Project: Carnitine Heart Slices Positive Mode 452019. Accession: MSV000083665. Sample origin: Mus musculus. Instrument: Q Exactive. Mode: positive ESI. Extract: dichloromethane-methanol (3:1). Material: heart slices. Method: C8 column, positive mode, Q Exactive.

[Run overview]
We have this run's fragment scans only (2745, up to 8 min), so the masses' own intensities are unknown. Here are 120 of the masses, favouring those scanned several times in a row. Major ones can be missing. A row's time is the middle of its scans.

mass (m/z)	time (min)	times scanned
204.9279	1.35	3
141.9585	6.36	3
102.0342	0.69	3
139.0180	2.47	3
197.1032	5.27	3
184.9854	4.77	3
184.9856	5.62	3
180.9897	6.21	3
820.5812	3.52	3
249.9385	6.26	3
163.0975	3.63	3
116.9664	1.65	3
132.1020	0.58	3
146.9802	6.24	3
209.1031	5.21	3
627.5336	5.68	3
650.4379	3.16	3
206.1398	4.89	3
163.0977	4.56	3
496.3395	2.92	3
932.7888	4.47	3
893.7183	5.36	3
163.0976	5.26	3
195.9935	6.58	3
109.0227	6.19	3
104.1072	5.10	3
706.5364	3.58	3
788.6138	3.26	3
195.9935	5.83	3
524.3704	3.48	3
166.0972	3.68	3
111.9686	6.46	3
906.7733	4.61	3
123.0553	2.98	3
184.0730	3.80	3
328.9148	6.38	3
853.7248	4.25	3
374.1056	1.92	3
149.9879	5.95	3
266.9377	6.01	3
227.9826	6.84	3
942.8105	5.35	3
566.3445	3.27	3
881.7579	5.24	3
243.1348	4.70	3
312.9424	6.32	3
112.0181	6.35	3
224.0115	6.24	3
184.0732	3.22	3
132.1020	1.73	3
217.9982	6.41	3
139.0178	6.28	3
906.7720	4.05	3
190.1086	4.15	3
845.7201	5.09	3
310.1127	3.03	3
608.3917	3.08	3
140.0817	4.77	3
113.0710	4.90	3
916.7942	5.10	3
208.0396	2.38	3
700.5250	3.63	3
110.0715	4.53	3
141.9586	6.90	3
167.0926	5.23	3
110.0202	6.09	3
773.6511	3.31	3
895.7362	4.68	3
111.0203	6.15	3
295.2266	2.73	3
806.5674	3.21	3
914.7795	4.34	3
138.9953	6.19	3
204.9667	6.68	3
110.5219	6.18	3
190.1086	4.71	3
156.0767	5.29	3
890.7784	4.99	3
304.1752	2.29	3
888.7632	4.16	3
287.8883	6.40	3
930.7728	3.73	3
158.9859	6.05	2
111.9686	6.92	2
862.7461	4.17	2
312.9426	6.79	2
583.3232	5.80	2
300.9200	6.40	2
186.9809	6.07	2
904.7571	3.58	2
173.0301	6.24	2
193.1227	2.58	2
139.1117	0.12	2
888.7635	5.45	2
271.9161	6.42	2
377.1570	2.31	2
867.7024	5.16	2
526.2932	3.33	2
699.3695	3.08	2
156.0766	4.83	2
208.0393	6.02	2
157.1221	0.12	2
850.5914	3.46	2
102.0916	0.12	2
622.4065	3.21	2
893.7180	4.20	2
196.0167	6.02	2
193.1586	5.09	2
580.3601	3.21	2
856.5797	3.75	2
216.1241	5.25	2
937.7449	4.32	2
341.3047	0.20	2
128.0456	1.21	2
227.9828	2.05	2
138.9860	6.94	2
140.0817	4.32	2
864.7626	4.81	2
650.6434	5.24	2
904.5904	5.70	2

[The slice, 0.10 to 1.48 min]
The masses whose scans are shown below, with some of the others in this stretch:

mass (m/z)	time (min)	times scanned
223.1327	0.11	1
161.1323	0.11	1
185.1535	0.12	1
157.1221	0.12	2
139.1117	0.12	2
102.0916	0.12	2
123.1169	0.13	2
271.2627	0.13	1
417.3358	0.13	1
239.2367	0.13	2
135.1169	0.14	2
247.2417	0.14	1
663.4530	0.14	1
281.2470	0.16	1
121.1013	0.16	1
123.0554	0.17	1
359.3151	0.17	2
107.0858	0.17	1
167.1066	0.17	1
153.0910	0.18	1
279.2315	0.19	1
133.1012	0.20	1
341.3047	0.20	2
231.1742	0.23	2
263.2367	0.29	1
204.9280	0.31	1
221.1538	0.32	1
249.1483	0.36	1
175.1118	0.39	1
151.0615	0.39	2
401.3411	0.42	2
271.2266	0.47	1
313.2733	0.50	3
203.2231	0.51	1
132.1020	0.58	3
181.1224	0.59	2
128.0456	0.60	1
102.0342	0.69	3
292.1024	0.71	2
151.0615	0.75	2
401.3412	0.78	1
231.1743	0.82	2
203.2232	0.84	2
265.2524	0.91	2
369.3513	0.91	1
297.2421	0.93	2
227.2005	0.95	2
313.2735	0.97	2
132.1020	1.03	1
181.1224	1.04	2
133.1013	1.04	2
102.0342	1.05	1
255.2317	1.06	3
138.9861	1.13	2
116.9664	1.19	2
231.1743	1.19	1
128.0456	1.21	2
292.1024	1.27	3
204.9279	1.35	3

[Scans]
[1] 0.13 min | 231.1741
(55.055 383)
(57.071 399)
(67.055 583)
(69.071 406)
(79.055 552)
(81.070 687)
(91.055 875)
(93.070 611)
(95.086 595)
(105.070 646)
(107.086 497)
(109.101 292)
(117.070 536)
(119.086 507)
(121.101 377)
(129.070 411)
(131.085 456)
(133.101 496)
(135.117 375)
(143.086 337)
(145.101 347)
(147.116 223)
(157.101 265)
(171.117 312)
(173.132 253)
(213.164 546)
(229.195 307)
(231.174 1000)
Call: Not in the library, but it fragments like 2-Androstenone (CC12CCC3C(CCC4CC=CCC43C)C1CCC2=O) offset by -42.0470 = -C3H6. Formula C16H22O, [M+H]+. Treat the relationship as a lead only.
Peak assignments: 231.174 C16H23O+ (precursor); 213.164 C16H21+ (loss of H2O); 173.132 C13H17+ (loss of C3H6O); 171.117 C13H15+ (loss of C3H8O); 157.101 C12H13+ (loss of C4H10O); 147.116 C11H15+ (loss of C5H8O); 145.101 C11H13+ (loss of C5H10O); 143.086 C11H11+ (loss of C5H12O); 135.117 C10H15+ (loss of C6H8O); 133.101 C10H13+ (loss of C6H10O); 131.085 C10H11+; 129.070 C10H9+; 121.101 C9H13+; 119.086 C9H11+; 117.070 C9H9+; 109.101 C8H13+; 107.086 C8H11+; 105.070 C8H9+; 95.086 C7H11+; 93.070 C7H9+; 91.055 C7H7+; 81.070 C6H9+; 79.055 C6H7+; 69.071 C5H9+; 67.055 C5H7+; 57.071 C4H9+; 55.055 C4H7+

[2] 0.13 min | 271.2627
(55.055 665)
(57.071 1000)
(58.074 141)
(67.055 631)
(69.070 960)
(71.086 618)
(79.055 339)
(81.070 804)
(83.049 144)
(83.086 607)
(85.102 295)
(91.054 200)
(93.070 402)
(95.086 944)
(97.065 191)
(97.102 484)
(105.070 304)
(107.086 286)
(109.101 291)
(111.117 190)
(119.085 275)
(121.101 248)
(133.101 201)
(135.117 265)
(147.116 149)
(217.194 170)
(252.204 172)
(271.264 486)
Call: Ion C17H35O2+, likely [M+H]+ of C17H34O2; structure open. A better scan would help confirm this.
Peak assignments: 271.264 C17H35O2+ (precursor); 135.117 C10H15+; 121.101 C9H13+; 111.117 C8H15+; 109.101 C8H13+; 107.086 C8H11+; 97.102 C7H13+; 97.065 C6H9O+; 95.086 C7H11+; 93.070 C7H9+; 85.102 C6H13+; 83.086 C6H11+; 83.049 C5H7O+; 81.070 C6H9+; 79.055 C6H7+; 71.086 C5H11+; 69.070 C5H9+; 67.055 C5H7+; 57.071 C4H9+; 55.055 C4H7+

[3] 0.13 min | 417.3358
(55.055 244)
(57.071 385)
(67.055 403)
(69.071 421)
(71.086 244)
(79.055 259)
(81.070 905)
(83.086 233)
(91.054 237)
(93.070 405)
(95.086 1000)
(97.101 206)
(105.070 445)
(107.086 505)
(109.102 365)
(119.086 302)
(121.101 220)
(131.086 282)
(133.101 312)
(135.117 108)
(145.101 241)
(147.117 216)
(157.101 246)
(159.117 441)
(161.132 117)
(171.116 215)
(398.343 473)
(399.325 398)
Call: Composition C27H45O3+; not identified further.
Peak assignments: 171.116 C13H15+; 161.132 C12H17+; 159.117 C12H15+; 157.101 C12H13+; 147.117 C11H15+; 145.101 C11H13+; 135.117 C10H15+; 133.101 C10H13+; 131.086 C10H11+; 121.101 C9H13+; 119.086 C9H11+; 109.102 C8H13+; 107.086 C8H11+; 105.070 C8H9+; 97.101 C7H13+; 95.086 C7H11+; 93.070 C7H9+; 91.054 C7H7+; 83.086 C6H11+; 81.070 C6H9+; 79.055 C6H7+; 71.086 C5H11+; 69.071 C5H9+; 67.055 C5H7+; 57.071 C4H9+; 55.055 C4H7+

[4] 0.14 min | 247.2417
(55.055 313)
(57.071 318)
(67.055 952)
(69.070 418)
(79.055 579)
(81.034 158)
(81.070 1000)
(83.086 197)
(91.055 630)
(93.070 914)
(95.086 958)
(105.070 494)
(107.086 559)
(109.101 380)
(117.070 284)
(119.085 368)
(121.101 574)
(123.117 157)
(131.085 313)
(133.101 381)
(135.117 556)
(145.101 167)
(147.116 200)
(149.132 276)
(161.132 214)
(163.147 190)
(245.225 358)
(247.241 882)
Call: Composition C18H31+; not identified further.
Peak assignments: 247.241 C18H31+ (precursor); 161.132 C12H17+ (loss of C6H14); 149.132 C11H17+ (loss of C7H14); 147.116 C11H15+; 135.117 C10H15+; 133.101 C10H13+; 123.117 C9H15+; 121.101 C9H13+; 119.085 C9H11+; 109.101 C8H13+; 107.086 C8H11+; 105.070 C8H9+; 95.086 C7H11+; 93.070 C7H9+; 91.055 C7H7+; 83.086 C6H11+; 81.070 C6H9+; 79.055 C6H7+; 69.070 C5H9+; 67.055 C5H7+; 57.071 C4H9+; 55.055 C4H7+

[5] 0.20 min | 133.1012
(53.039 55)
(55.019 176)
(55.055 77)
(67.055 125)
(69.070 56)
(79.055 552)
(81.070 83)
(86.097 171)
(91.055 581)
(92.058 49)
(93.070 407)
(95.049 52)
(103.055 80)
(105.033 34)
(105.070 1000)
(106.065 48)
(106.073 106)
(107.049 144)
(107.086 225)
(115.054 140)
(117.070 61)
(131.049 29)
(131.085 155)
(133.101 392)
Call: Precursor ion composition C10H13+; no structure assigned.
Peak assignments: 133.101 C10H13+ (precursor); 117.070 C9H9+ (loss of CH4); 107.086 C8H11+ (loss of C2H2); 105.070 C8H9+ (loss of C2H4); 103.055 C8H7+ (loss of C2H6); 93.070 C7H9+ (loss of C3H4); 91.055 C7H7+ (loss of C3H6); 81.070 C6H9+ (loss of C4H4); 79.055 C6H7+ (loss of C4H6); 69.070 C5H9+ (loss of C5H4); 67.055 C5H7+ (loss of C5H6); 55.055 C4H7+ (loss of C6H6); 53.039 C4H5+ (loss of C6H8)

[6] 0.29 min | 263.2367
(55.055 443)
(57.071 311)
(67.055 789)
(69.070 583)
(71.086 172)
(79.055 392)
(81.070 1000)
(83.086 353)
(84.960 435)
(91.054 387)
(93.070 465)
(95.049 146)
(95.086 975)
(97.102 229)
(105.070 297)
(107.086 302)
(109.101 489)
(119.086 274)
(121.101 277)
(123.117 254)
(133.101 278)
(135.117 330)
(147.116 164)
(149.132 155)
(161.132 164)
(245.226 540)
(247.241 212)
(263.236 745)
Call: Composition C18H31O+; not identified further.
Peak assignments: 263.236 C18H31O+ (precursor); 245.226 C18H29+ (loss of H2O); 161.132 C12H17+; 149.132 C11H17+; 147.116 C11H15+; 135.117 C10H15+; 133.101 C10H13+; 123.117 C9H15+; 121.101 C9H13+; 119.086 C9H11+; 109.101 C8H13+; 107.086 C8H11+; 105.070 C8H9+; 97.102 C7H13+; 95.086 C7H11+; 95.049 C6H7O+; 93.070 C7H9+; 91.054 C7H7+; 83.086 C6H11+; 81.070 C6H9+; 79.055 C6H7+; 71.086 C5H11+; 69.070 C5H9+; 67.055 C5H7+; 57.071 C4H9+; 55.055 C4H7+

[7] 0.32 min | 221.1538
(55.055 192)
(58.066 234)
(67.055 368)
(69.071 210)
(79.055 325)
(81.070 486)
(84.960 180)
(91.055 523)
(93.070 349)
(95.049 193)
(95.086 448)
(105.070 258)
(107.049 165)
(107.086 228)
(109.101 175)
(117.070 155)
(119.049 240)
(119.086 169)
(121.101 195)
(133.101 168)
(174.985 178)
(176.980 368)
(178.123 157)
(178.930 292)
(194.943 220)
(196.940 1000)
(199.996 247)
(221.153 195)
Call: Ion formula probably C14H21O2+. A better scan would help confirm this.
Peak assignments: 221.153 C14H21O2+ (precursor); 133.101 C10H13+ (loss of C4H8O2); 121.101 C9H13+; 119.086 C9H11+; 119.049 C8H7O+; 117.070 C9H9+; 109.101 C8H13+; 107.086 C8H11+; 107.049 C7H7O+; 105.070 C8H9+; 95.086 C7H11+; 95.049 C6H7O+; 93.070 C7H9+; 91.055 C7H7+; 81.070 C6H9+; 79.055 C6H7+; 69.071 C5H9+; 67.055 C5H7+; 55.055 C4H7+

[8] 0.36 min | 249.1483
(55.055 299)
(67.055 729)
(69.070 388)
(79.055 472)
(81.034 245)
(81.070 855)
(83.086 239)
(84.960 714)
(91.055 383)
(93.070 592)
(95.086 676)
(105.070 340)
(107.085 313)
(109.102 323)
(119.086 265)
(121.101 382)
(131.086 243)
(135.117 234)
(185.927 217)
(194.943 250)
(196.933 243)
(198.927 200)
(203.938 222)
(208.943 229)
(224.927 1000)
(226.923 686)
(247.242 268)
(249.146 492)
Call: Ion formula probably C15H21O3+. The call may need more than this one scan.
Peak assignments: 135.117 C10H15+; 131.086 C10H11+; 121.101 C9H13+; 119.086 C9H11+; 109.102 C8H13+; 107.085 C8H11+; 105.070 C8H9+; 95.086 C7H11+; 93.070 C7H9+; 91.055 C7H7+; 83.086 C6H11+; 81.070 C6H9+; 81.034 C5H5O+; 79.055 C6H7+; 69.070 C5H9+; 67.055 C5H7+; 55.055 C4H7+

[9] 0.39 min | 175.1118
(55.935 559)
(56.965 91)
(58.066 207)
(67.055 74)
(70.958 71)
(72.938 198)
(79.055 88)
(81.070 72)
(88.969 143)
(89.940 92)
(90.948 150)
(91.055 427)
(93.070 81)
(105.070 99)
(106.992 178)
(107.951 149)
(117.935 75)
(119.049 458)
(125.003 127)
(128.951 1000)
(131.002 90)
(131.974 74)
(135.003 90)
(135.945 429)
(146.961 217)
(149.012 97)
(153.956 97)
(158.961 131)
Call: Ion formula probably C12H15O+. This ion alone may not settle the call. Much of the strong signal is not assigned to this ion.

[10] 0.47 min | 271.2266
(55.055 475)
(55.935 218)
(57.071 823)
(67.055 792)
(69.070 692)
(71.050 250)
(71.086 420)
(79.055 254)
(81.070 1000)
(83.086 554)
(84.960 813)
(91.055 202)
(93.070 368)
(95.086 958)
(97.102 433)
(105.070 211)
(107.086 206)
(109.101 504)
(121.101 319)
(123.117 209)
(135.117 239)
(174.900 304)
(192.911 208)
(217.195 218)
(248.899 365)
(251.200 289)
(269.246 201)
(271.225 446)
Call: Ion formula probably C16H31O3+.
Peak assignments: 271.225 C16H31O3+ (precursor); 217.195 C16H25+ (loss of 3 H2O); 135.117 C10H15+; 123.117 C9H15+; 121.101 C9H13+; 109.101 C8H13+; 107.086 C8H11+; 105.070 C8H9+; 97.102 C7H13+; 95.086 C7H11+; 93.070 C7H9+; 91.055 C7H7+; 83.086 C6H11+; 81.070 C6H9+; 79.055 C6H7+; 71.086 C5H11+; 71.050 C4H7O+; 69.070 C5H9+; 67.055 C5H7+; 57.071 C4H9+; 55.055 C4H7+

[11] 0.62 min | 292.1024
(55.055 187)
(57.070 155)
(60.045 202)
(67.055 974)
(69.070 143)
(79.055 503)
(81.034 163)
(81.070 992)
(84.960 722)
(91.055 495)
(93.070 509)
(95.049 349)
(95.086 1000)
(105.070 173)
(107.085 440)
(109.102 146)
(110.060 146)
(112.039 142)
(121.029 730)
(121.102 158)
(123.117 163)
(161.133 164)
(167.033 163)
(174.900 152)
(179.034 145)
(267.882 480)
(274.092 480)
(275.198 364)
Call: Composition C11H18NO8+; not identified further.
Peak assignments: 274.092 C11H16NO7+ (loss of H2O); 179.034 C9H7O4+; 167.033 C8H7O4+; 123.117 C9H15+; 121.102 C9H13+; 121.029 C7H5O2+; 112.039 C5H6NO2+; 110.060 C6H8NO+; 109.102 C8H13+; 107.085 C8H11+; 105.070 C8H9+; 95.086 C7H11+; 95.049 C6H7O+; 93.070 C7H9+; 91.055 C7H7+; 81.070 C6H9+; 81.034 C5H5O+; 79.055 C6H7+; 69.070 C5H9+; 67.055 C5H7+; 60.045 C2H6NO+; 57.070 C4H9+; 55.055 C4H7+

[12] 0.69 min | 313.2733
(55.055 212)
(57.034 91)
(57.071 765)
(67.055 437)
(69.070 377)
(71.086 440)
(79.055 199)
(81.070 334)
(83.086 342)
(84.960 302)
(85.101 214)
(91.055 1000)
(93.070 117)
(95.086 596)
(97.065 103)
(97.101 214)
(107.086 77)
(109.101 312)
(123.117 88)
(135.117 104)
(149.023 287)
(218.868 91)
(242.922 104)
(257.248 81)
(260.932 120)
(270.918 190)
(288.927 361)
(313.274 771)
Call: Composition C19H37O3+; not identified further.
Peak assignments: 313.274 C19H37O3+ (precursor); 257.248 C16H33O2+ (loss of C3H4O); 135.117 C10H15+; 123.117 C9H15+; 109.101 C8H13+; 107.086 C8H11+; 97.101 C7H13+; 97.065 C6H9O+; 95.086 C7H11+; 93.070 C7H9+; 91.055 C7H7+; 85.101 C6H13+; 83.086 C6H11+; 81.070 C6H9+; 79.055 C6H7+; 71.086 C5H11+; 69.070 C5H9+; 67.055 C5H7+; 57.071 C4H9+; 57.034 C3H5O+; 55.055 C4H7+

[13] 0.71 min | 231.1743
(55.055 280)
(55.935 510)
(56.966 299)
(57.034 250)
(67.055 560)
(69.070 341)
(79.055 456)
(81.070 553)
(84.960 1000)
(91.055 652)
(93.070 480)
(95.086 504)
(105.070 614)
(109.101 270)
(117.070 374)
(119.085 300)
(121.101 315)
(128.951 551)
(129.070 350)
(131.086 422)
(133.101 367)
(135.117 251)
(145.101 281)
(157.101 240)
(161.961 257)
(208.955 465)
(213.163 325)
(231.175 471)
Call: Ion formula probably C16H23O+. The call may need more than this one scan.
Peak assignments: 231.175 C16H23O+ (precursor); 213.163 C16H21+ (loss of H2O); 157.101 C12H13+ (loss of C4H10O); 145.101 C11H13+ (loss of C5H10O); 135.117 C10H15+ (loss of C6H8O); 133.101 C10H13+ (loss of C6H10O); 131.086 C10H11+; 129.070 C10H9+; 121.101 C9H13+; 119.085 C9H11+; 117.070 C9H9+; 109.101 C8H13+; 105.070 C8H9+; 95.086 C7H11+; 93.070 C7H9+; 91.055 C7H7+; 81.070 C6H9+; 79.055 C6H7+; 69.070 C5H9+; 67.055 C5H7+; 57.034 C3H5O+; 55.055 C4H7+

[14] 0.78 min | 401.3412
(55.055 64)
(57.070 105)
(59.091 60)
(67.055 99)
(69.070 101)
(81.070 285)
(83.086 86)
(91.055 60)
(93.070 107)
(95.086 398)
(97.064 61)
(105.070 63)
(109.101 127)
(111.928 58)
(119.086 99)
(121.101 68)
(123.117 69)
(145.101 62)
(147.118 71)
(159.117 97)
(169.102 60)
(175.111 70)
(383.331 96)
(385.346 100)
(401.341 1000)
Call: Composition C27H45O2+; not identified further. Class: Steroids and steroid derivatives.
Peak assignments: 401.341 C27H45O2+ (precursor); 383.331 C27H43O+ (loss of H2O); 169.102 C13H13+; 159.117 C12H15+; 147.118 C11H15+; 145.101 C11H13+; 123.117 C9H15+; 121.101 C9H13+; 119.086 C9H11+; 109.101 C8H13+; 105.070 C8H9+; 97.064 C6H9O+; 95.086 C7H11+; 93.070 C7H9+; 91.055 C7H7+; 83.086 C6H11+; 81.070 C6H9+; 69.070 C5H9+; 67.055 C5H7+; 57.070 C4H9+; 55.055 C4H7+

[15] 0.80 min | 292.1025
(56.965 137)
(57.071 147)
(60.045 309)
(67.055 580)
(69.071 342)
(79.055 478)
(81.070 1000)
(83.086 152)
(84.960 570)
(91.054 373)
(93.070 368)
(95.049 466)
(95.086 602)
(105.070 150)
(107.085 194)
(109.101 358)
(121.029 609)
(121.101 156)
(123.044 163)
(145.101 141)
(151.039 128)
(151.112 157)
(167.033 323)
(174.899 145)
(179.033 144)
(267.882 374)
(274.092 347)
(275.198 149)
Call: Ion formula probably C11H18NO8+.
Peak assignments: 274.092 C11H16NO7+ (loss of H2O); 167.033 C8H7O4+; 151.112 C10H15O+; 151.039 C8H7O3+; 123.044 C7H7O2+; 121.101 C9H13+; 121.029 C7H5O2+; 109.101 C8H13+; 107.085 C8H11+; 105.070 C8H9+; 95.086 C7H11+; 95.049 C6H7O+; 93.070 C7H9+; 91.054 C7H7+; 83.086 C6H11+; 81.070 C6H9+; 79.055 C6H7+; 69.071 C5H9+; 67.055 C5H7+; 60.045 C2H6NO+; 57.071 C4H9+

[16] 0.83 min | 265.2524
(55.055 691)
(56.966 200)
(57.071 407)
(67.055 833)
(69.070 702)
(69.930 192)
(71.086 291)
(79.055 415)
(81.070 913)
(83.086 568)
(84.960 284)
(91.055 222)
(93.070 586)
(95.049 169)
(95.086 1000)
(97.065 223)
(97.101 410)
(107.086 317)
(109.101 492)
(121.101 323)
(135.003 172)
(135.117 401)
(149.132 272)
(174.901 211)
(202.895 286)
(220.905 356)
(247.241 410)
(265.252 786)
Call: Composition C18H33O+; not identified further. Class: Fatty Acyls.
Peak assignments: 265.252 C18H33O+ (precursor); 149.132 C11H17+; 135.117 C10H15+; 121.101 C9H13+; 109.101 C8H13+; 107.086 C8H11+; 97.101 C7H13+; 97.065 C6H9O+; 95.086 C7H11+; 95.049 C6H7O+; 93.070 C7H9+; 91.055 C7H7+; 83.086 C6H11+; 81.070 C6H9+; 79.055 C6H7+; 71.086 C5H11+; 69.070 C5H9+; 67.055 C5H7+; 57.071 C4H9+; 55.055 C4H7+

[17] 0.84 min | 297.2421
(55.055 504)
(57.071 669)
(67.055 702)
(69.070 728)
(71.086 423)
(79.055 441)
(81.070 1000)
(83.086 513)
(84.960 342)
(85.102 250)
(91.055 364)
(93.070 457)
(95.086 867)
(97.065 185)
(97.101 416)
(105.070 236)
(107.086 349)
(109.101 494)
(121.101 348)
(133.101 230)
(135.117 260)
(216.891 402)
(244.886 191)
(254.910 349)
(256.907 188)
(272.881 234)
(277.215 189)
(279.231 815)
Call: Composition C18H33O3+; not identified further.
Peak assignments: 135.117 C10H15+; 133.101 C10H13+; 121.101 C9H13+; 109.101 C8H13+; 107.086 C8H11+; 105.070 C8H9+; 97.101 C7H13+; 97.065 C6H9O+; 95.086 C7H11+; 93.070 C7H9+; 91.055 C7H7+; 85.102 C6H13+; 83.086 C6H11+; 81.070 C6H9+; 79.055 C6H7+; 71.086 C5H11+; 69.070 C5H9+; 67.055 C5H7+; 57.071 C4H9+; 55.055 C4H7+

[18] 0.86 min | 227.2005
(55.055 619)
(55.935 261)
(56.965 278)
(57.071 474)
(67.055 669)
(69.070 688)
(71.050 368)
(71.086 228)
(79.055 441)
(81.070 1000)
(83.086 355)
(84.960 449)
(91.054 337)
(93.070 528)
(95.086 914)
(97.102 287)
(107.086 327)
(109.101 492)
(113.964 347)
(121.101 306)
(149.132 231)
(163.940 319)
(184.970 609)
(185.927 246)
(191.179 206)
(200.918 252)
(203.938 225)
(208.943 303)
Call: Ion C14H27O2+, likely [M+H]+ of C14H26O2; structure open.
Peak assignments: 191.179 C14H23+ (loss of 2 H2O); 149.132 C11H17+; 121.101 C9H13+; 109.101 C8H13+; 107.086 C8H11+; 97.102 C7H13+; 95.086 C7H11+; 93.070 C7H9+; 91.054 C7H7+; 83.086 C6H11+; 81.070 C6H9+; 79.055 C6H7+; 71.086 C5H11+; 71.050 C4H7O+; 69.070 C5H9+; 67.055 C5H7+; 57.071 C4H9+; 55.055 C4H7+

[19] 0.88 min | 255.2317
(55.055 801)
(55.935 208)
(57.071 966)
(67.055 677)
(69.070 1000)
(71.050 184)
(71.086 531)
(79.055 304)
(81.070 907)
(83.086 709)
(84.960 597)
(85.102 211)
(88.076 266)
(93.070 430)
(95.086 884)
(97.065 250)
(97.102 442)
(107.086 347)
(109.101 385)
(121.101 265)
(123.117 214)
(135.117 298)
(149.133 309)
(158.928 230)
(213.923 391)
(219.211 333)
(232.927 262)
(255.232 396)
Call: Composition C16H31O2+; not identified further.
Peak assignments: 255.232 C16H31O2+ (precursor); 219.211 C16H27+ (loss of 2 H2O); 135.117 C10H15+; 123.117 C9H15+; 121.101 C9H13+; 109.101 C8H13+; 107.086 C8H11+; 97.102 C7H13+; 97.065 C6H9O+; 95.086 C7H11+; 93.070 C7H9+; 85.102 C6H13+; 83.086 C6H11+; 81.070 C6H9+; 79.055 C6H7+; 71.086 C5H11+; 71.050 C4H7O+; 69.070 C5H9+; 67.055 C5H7+; 57.071 C4H9+; 55.055 C4H7+

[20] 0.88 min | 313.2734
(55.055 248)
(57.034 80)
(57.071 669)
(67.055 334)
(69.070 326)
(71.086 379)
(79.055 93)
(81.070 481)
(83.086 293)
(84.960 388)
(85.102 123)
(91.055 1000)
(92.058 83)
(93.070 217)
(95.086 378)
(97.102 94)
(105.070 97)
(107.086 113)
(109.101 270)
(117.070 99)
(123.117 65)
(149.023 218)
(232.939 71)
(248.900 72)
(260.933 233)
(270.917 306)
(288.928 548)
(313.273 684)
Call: Composition C19H37O3+; not identified further.
Peak assignments: 313.273 C19H37O3+ (precursor); 123.117 C9H15+; 117.070 C9H9+; 109.101 C8H13+; 107.086 C8H11+; 105.070 C8H9+; 97.102 C7H13+; 95.086 C7H11+; 93.070 C7H9+; 91.055 C7H7+; 85.102 C6H13+; 83.086 C6H11+; 81.070 C6H9+; 79.055 C6H7+; 71.086 C5H11+; 69.070 C5H9+; 67.055 C5H7+; 57.071 C4H9+; 57.034 C3H5O+; 55.055 C4H7+

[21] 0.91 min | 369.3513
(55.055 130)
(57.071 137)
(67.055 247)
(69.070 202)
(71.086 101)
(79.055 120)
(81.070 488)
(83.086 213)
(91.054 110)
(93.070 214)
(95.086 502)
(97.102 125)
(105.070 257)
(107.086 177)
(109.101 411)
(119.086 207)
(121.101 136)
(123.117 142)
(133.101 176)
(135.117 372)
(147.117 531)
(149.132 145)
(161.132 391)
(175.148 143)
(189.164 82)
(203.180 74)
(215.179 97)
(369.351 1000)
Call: Composition C27H45+; not identified further. Class: Steroids and steroid derivatives.
Peak assignments: 369.351 C27H45+ (precursor); 215.179 C16H23+; 203.180 C15H23+; 189.164 C14H21+; 175.148 C13H19+; 161.132 C12H17+; 149.132 C11H17+; 147.117 C11H15+; 135.117 C10H15+; 133.101 C10H13+; 123.117 C9H15+; 121.101 C9H13+; 119.086 C9H11+; 109.101 C8H13+; 107.086 C8H11+; 105.070 C8H9+; 97.102 C7H13+; 95.086 C7H11+; 93.070 C7H9+; 91.054 C7H7+; 83.086 C6H11+; 81.070 C6H9+; 79.055 C6H7+; 71.086 C5H11+; 69.070 C5H9+; 67.055 C5H7+; 57.071 C4H9+; 55.055 C4H7+

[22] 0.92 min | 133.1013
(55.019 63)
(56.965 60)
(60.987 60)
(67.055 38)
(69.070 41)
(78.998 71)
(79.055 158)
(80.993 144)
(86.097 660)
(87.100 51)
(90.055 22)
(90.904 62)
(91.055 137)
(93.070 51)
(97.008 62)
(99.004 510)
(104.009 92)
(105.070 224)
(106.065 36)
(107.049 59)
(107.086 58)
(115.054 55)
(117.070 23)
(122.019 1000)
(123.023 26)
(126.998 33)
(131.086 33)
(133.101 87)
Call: Precursor loses C2H4 to 105.070, C3H6 to 91.055. Fragments with one fitting formula: 107.086 C8H11+, 105.070 C8H9+, 93.070 C7H9+, 91.055 C7H7+, 79.055 C6H7+. No formula scored well. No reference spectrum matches.

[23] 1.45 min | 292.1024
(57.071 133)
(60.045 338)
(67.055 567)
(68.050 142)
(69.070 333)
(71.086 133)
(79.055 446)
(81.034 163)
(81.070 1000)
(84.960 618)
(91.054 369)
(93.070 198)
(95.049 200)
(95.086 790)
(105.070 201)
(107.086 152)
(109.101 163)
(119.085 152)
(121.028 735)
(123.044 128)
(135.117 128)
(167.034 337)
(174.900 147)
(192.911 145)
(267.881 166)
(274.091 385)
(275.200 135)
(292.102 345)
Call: Composition C11H18NO8+; not identified further.
Peak assignments: 292.102 C11H18NO8+ (precursor); 167.034 C8H7O4+; 123.044 C7H7O2+; 121.028 C7H5O2+; 119.085 C9H11+; 109.101 C8H13+; 107.086 C8H11+; 105.070 C8H9+; 95.086 C7H11+; 95.049 C6H7O+; 93.070 C7H9+; 91.054 C7H7+; 81.070 C6H9+; 81.034 C5H5O+; 79.055 C6H7+; 71.086 C5H11+; 69.070 C5H9+; 68.050 C4H6N+; 67.055 C5H7+; 60.045 C2H6NO+; 57.071 C4H9+

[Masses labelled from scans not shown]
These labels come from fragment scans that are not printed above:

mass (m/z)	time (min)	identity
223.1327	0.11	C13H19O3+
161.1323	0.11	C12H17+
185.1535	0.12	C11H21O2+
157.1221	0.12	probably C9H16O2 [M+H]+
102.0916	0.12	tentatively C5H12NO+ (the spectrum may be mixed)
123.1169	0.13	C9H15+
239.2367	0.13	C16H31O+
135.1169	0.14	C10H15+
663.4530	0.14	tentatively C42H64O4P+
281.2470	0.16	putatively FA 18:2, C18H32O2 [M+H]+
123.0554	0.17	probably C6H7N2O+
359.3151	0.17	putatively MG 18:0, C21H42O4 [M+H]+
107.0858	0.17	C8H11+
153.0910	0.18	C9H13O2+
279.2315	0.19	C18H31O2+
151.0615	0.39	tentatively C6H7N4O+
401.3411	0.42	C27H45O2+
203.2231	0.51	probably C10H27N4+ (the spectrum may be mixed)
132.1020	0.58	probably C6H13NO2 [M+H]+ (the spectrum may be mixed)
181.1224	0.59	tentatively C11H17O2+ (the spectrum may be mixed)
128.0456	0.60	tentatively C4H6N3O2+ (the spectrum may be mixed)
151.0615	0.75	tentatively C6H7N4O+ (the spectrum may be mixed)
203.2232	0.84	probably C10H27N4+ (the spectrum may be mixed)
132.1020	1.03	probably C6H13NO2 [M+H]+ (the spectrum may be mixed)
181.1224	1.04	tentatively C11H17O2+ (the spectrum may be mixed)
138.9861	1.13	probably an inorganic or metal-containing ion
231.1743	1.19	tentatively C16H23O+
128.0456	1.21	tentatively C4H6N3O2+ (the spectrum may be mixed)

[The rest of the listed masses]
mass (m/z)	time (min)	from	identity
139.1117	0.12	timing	probably [M+H-H2O]+ of the molecule that gives 157.1221 (C9H16O2)
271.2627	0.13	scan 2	probably C17H34O2 [M+H]+
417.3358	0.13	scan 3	C27H45O3+
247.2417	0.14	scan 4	C18H31+
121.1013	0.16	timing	probably [M+H-2H2O]+ of the molecule that gives 157.1221 (C9H16O2)
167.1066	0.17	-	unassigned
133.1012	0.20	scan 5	C10H13+
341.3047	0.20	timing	probably [M+H-H2O]+ of the molecule that gives 359.3151 (putatively MG 18:0)
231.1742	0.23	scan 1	probably C16H22O [M+H]+
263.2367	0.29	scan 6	C18H31O+
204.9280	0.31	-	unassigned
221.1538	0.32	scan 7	tentatively C14H21O2+
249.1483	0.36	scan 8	tentatively C15H21O3+
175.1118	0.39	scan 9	tentatively C12H15O+ (the spectrum may be mixed)
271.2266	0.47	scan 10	tentatively C16H31O3+
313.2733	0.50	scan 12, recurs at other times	C19H37O3+ (perhaps background, or a peak's tail)
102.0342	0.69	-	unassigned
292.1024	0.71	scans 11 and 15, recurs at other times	C11H18NO8+ (perhaps background, or a peak's tail)
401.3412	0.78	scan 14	C27H45O2+
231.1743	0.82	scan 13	tentatively C16H23O+
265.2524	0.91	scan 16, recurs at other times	C18H33O+ (perhaps background, or a peak's tail)
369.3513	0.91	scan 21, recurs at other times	C27H45+ (perhaps background, or a peak's tail)
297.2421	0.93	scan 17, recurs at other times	C18H33O3+ (perhaps background, or a peak's tail)
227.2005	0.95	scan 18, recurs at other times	probably C14H26O2 [M+H]+ (perhaps background, or a peak's tail)
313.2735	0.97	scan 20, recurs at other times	C19H37O3+ (perhaps background, or a peak's tail)
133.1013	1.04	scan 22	unassigned
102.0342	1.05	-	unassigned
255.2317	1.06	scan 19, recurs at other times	C16H31O2+ (perhaps background, or a peak's tail)
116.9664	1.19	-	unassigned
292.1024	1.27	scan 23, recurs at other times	C11H18NO8+ (perhaps background, or a peak's tail)
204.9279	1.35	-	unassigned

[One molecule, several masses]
- At 0.12 min, 3 masses probably come from one molecule, C9H16O2: 157.1221 [M+H]+, 139.1117 [M+H-H2O]+ and 121.1013 [M+H-2H2O]+.
- At 0.17 min, 2 masses probably come from one molecule, putatively MG 18:0 (C21H42O4): 359.3151 [M+H]+ and 341.3047 [M+H-H2O]+.